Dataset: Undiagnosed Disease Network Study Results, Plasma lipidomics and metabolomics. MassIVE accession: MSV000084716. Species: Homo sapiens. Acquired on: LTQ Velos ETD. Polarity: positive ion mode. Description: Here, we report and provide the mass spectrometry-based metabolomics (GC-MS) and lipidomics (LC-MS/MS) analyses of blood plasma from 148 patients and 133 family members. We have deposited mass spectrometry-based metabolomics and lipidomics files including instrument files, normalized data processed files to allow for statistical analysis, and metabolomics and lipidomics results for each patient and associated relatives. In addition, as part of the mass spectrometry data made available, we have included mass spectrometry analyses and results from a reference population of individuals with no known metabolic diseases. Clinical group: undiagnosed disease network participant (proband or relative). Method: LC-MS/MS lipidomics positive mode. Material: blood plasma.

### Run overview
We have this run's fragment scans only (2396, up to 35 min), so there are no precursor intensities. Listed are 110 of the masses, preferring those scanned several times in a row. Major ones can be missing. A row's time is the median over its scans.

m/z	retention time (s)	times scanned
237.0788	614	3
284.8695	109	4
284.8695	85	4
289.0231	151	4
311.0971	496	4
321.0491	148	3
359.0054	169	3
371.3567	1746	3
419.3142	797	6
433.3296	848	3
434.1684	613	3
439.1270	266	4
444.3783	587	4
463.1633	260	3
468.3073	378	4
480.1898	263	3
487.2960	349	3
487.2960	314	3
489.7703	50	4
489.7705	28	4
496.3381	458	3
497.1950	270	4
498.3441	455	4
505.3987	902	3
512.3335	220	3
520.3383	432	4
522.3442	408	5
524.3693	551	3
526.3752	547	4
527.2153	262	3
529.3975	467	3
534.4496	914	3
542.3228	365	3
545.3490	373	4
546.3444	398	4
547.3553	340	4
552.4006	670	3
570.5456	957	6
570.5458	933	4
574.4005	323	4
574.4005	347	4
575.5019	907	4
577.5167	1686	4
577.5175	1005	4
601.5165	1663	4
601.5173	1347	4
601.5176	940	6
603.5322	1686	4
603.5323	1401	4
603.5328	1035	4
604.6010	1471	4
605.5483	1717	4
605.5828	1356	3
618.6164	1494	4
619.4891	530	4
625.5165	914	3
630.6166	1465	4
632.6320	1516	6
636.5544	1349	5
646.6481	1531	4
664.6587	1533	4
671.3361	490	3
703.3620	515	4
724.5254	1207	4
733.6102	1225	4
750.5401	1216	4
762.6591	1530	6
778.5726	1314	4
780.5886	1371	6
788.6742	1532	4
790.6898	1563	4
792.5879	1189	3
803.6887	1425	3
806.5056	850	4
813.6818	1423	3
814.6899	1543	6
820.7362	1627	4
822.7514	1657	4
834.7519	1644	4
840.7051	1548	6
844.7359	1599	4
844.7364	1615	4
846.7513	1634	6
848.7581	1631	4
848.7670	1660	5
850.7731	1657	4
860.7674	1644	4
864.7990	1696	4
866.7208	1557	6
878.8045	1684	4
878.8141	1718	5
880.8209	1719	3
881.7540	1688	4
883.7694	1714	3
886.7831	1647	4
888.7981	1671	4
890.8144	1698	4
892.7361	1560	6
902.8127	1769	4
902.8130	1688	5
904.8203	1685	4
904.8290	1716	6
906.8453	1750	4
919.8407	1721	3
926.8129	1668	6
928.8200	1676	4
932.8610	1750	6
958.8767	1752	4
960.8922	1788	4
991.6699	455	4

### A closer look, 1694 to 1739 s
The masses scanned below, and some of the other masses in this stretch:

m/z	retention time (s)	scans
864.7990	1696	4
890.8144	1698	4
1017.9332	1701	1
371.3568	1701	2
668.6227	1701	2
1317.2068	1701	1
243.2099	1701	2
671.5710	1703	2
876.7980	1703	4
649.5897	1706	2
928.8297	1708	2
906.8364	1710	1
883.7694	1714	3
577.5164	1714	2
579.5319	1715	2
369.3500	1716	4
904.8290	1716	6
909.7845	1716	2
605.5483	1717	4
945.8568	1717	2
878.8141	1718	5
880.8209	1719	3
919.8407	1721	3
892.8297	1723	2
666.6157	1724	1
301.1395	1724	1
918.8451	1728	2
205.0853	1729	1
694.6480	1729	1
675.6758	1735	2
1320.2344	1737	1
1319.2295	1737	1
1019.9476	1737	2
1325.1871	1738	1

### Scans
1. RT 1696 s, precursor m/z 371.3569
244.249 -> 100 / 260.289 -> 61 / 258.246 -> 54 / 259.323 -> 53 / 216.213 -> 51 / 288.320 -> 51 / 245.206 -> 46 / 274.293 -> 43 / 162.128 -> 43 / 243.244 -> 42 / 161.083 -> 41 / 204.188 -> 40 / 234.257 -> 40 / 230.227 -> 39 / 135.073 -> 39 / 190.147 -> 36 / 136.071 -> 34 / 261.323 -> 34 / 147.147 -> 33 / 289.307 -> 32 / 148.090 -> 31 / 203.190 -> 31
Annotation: Best ion formula, uncertain: C27H45+. The selected precursor is its M+2 isotope peak.

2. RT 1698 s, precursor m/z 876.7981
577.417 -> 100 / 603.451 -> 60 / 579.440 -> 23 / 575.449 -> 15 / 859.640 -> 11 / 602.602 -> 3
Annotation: Best ion formula, uncertain: C55H106NO6+. This scan alone may not settle the call. Some main peaks are unassigned, so the spectrum may be mixed.

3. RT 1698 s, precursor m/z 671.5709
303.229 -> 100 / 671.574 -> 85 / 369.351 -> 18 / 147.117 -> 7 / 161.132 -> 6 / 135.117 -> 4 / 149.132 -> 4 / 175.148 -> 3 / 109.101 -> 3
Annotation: Tentatively the lipid CE 18:2 (C45H76O2, [M+Na]+).
Assigned peaks: 671.574 C45H76NaO2+ precursor; 369.351 C27H45+; 303.229 C18H32NaO2+; 161.132 C12H17+; 147.117 C11H15+; 135.117 C10H15+

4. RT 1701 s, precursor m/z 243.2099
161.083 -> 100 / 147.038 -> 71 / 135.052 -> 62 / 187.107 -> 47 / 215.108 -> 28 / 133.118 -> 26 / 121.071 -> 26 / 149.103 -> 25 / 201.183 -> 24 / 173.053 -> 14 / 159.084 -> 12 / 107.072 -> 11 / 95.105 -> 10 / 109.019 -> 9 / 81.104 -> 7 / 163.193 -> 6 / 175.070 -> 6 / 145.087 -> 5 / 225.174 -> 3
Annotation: Ion formula C18H27+; adduct and structure open. This scan alone may not settle the call. Some main peaks are unassigned, so the spectrum may be mixed.

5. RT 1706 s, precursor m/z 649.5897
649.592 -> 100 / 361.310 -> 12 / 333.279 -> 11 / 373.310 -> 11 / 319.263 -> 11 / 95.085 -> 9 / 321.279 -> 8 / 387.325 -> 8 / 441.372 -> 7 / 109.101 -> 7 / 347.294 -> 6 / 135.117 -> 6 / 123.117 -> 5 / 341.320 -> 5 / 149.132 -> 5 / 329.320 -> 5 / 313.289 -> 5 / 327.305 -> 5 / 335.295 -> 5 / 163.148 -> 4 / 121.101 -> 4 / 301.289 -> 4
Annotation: Appears at about the same time as scan 3, and the two masses fit one molecule, C45H76O2, as [M+Na]+ there and [M+H]+ here. So this ion is probably C45H77O2+.
Assigned peaks: 649.592 C45H77O2+ precursor; 441.372 C30H49O2+; 387.325 C26H43O2+; 373.310 C25H41O2+; 361.310 C24H41O2+; 347.294 C23H39O2+; 341.320 C25H41+; 335.295 C22H39O2+; 333.279 C22H37O2+; 329.320 C24H41+; 327.305 C24H39+; 321.279 C21H37O2+; 319.263 C21H35O2+; 313.289 C23H37+; 301.289 C22H37+; 163.148 C12H19+; 149.132 C11H17+; 135.117 C10H15+; 123.117 C9H15+; 121.101 C9H13+; 109.101 C8H13+; 95.085 C7H11+

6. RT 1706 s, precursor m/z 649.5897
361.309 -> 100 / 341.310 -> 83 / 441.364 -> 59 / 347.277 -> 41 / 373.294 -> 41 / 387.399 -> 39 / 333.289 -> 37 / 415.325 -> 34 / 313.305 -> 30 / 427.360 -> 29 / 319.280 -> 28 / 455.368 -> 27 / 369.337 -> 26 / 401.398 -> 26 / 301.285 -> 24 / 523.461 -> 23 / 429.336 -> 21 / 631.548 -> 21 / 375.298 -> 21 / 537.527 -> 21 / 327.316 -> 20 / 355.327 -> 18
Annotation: Comes out with scan 3, and the two masses fit one molecule, C45H76O2, as [M+Na]+ there and [M+H]+ here. That would make the ion C45H77O2+.

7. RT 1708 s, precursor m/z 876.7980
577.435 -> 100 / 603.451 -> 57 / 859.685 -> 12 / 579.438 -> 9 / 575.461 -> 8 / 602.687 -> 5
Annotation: Best ion formula, uncertain: C55H106NO6+. Some main peaks are unassigned, so the spectrum may be mixed.

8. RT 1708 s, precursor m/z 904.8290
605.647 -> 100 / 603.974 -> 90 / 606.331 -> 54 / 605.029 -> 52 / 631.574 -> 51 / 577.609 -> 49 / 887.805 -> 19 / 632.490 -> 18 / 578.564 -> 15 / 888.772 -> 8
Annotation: Best ion formula, uncertain: C57H110NO6+.

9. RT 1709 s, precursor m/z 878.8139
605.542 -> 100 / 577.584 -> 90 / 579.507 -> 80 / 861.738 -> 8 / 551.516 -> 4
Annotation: Ion formula C55H108NO6+; adduct and structure open. This scan alone may not settle the call.

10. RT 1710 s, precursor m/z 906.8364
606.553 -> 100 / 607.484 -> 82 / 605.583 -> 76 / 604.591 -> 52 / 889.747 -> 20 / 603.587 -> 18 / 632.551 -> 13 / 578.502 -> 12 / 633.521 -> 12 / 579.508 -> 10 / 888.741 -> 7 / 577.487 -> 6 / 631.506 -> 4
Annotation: Best ion formula, uncertain: C57H110NO6+. The selected precursor is its M+2 isotope peak.

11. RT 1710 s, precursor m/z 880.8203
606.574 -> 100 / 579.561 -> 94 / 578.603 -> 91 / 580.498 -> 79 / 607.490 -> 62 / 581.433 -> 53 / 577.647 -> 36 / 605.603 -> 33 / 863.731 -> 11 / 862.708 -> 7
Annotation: Best ion formula, uncertain: C55H108NO6+. The selected precursor is its M+2 isotope peak.

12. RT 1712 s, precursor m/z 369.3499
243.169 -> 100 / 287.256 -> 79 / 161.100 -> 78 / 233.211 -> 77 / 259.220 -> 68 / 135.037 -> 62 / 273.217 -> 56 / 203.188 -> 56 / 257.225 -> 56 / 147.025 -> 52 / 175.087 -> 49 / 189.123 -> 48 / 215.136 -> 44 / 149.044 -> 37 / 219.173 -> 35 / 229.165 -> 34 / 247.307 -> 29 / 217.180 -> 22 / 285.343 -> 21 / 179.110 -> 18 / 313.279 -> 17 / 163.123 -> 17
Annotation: Ion formula C27H45+; adduct and structure open. This scan alone may not settle the call. Some main peaks are unassigned, so the spectrum may be mixed.

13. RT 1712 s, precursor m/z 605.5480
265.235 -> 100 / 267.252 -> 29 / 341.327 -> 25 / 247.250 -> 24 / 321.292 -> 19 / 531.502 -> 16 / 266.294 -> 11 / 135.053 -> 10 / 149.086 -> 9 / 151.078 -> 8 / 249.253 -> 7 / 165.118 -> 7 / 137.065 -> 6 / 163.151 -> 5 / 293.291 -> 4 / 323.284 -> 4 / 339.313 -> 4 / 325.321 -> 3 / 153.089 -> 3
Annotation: Ion formula C39H73O4+; adduct and structure open. This scan alone may not settle the call. Some main peaks are unassigned, so the spectrum may be mixed.

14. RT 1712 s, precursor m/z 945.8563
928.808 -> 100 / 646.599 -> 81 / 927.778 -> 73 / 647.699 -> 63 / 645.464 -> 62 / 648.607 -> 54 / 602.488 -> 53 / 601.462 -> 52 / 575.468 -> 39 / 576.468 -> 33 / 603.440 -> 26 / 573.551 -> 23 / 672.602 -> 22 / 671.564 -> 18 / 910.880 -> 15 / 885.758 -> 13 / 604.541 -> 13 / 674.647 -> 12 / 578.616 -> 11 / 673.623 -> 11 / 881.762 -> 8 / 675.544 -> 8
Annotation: Ion formula C59H113N2O6+; adduct and structure open. Another ion of the same compound would help confirm this.

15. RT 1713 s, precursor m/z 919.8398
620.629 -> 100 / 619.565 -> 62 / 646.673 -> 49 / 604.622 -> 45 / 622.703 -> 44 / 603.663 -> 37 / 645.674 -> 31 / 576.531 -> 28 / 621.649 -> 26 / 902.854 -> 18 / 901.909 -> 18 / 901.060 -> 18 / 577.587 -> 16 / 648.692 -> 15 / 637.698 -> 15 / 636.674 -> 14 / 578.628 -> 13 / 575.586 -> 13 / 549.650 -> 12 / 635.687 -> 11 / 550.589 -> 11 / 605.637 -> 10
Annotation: Best ion formula, uncertain: C57H111N2O6+. Another ion of the same compound would help confirm this.

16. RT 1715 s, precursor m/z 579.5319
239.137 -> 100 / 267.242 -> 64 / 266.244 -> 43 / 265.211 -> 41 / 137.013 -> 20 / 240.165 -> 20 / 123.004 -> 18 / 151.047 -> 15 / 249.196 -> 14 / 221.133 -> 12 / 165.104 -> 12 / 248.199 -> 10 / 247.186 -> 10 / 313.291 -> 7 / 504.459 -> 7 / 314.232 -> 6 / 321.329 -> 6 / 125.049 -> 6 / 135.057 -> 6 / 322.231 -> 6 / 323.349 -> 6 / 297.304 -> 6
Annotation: Ion formula C37H71O4+; adduct and structure open. This scan alone may not settle the call.

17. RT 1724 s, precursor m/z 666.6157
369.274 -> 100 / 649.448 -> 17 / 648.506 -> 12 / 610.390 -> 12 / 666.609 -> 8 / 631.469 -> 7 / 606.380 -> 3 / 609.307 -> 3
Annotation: Best ion formula, uncertain: C45H80NO2+. This scan alone may not settle the call. Some main peaks are unassigned, so the spectrum may be mixed.

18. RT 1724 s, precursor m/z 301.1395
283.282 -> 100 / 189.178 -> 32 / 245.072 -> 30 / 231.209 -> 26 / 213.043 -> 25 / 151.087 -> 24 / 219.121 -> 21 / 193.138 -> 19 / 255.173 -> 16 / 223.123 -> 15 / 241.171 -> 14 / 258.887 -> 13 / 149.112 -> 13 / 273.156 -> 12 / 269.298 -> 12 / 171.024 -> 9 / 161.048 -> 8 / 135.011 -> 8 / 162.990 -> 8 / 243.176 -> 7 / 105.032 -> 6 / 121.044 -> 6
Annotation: Best ion formula, uncertain: C16H22NaO4+. This scan alone may not settle the call.

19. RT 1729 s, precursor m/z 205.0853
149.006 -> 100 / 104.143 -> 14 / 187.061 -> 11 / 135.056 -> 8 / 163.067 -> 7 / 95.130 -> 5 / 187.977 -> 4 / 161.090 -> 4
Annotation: Ion formula C12H13O3+; adduct and structure open. This scan alone may not settle the call. Some main peaks are unassigned, so the spectrum may be mixed.

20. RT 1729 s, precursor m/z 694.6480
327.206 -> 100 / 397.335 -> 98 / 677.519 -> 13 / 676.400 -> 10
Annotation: Best ion formula, uncertain: C47H84NO2+. This scan alone may not settle the call.

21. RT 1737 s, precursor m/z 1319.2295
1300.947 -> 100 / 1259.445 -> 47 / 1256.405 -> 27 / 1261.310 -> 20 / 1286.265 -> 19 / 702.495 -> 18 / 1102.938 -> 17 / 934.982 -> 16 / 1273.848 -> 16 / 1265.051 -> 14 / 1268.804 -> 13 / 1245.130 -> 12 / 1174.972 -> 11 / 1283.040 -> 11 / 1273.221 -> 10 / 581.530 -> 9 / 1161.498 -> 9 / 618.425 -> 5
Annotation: Ion formula C90H160NO4+; adduct and structure open. Another ion of the same compound would help confirm this. Some main peaks are unassigned, so the spectrum may be mixed.

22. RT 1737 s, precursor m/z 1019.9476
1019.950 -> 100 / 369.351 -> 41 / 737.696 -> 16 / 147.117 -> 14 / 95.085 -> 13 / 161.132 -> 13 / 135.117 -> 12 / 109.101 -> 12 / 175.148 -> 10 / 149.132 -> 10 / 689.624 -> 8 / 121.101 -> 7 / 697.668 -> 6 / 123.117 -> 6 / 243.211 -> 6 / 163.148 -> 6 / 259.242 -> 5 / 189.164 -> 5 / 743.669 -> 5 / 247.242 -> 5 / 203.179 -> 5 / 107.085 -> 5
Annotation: C72H123O2+; most likely C72H122O2 as [M+H]+. No structure assigned. This scan alone may not settle the call.
Assigned peaks: 1019.950 C72H123O2+ precursor; 743.669 C52H87O2+; 737.696 C54H89+; 689.624 C48H81O2+; 369.351 C27H45+; 259.242 C19H31+; 247.242 C18H31+; 243.211 C18H27+; 203.179 C15H23+; 189.164 C14H21+; 175.148 C13H19+; 163.148 C12H19+; 161.132 C12H17+; 149.132 C11H17+; 147.117 C11H15+; 135.117 C10H15+; 123.117 C9H15+; 121.101 C9H13+; 109.101 C8H13+; 107.085 C8H11+; 95.085 C7H11+
Candidates for C72H122O2 [M+H]+, with the chance of each: CC(C)CCCC(C)C1CCC2C3CC=C4CC(CCCCCCCCC=CCCCCCCCC(=O)OC5CCC6(C)C(=CCC7C6CCC6(C)C(C(C)CCCC(C)C)CCC76)C5)CCC4(C)C3CCC12C (25%); other (75%)

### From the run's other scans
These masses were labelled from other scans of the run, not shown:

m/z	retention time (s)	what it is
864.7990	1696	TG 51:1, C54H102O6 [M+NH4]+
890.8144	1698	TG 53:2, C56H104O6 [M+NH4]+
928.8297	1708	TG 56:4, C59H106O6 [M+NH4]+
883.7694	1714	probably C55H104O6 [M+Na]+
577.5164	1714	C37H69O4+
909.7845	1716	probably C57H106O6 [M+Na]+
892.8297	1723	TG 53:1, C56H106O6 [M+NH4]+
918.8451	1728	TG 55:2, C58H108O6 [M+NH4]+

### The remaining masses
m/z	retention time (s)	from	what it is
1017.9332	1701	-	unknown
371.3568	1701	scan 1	perhaps an isotope peak of C27H45+
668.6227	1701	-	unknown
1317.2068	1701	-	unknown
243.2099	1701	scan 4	probably C18H27+ (the spectrum may be mixed)
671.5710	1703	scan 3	tentatively CE 18:2, C45H76O2 [M+Na]+
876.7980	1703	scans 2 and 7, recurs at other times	tentatively C55H106NO6+ (the spectrum may be mixed) (perhaps background, or a peak's tail)
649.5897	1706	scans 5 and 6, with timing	probably [M+H]+ of the molecule that gives 671.5710 (tentatively CE 18:2)
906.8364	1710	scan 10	perhaps an isotope peak of C57H110NO6+
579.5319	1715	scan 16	probably C37H71O4+
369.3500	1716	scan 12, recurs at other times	probably C27H45+ (the spectrum may be mixed) (perhaps background, or a peak's tail)
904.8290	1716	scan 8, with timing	probably [M+NH4]+ of the molecule that gives 909.7845 (C57H106O6)
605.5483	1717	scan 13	probably C39H73O4+ (the spectrum may be mixed)
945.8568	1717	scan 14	probably C59H113N2O6+
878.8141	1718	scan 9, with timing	probably [M+NH4]+ of the molecule that gives 883.7694 (C55H104O6)
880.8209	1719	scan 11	perhaps an isotope peak of C55H108NO6+
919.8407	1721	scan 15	tentatively C57H111N2O6+
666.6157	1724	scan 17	tentatively C45H80NO2+ (the spectrum may be mixed)
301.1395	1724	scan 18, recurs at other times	tentatively C16H22NaO4+ (perhaps background, or a peak's tail)
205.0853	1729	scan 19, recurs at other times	probably C12H13O3+ (the spectrum may be mixed) (perhaps background, or a peak's tail)
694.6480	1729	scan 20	tentatively C47H84NO2+
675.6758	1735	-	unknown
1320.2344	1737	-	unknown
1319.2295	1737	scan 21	probably C90H160NO4+ (the spectrum may be mixed)
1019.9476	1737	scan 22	probably C72H122O2 [M+H]+
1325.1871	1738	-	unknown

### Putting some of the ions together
- At 1703 s, 2 masses probably come from one molecule, tentatively CE 18:2 (C45H76O2): 671.5710 [M+Na]+ and 649.5897 [M+H]+.
- At 1714 s, 2 masses probably come from one molecule, C55H104O6: 883.7694 [M+Na]+ and 878.8141 [M+NH4]+.
- At 1716 s, 2 masses probably come from one molecule, C57H106O6: 909.7845 [M+Na]+ and 904.8290 [M+NH4]+.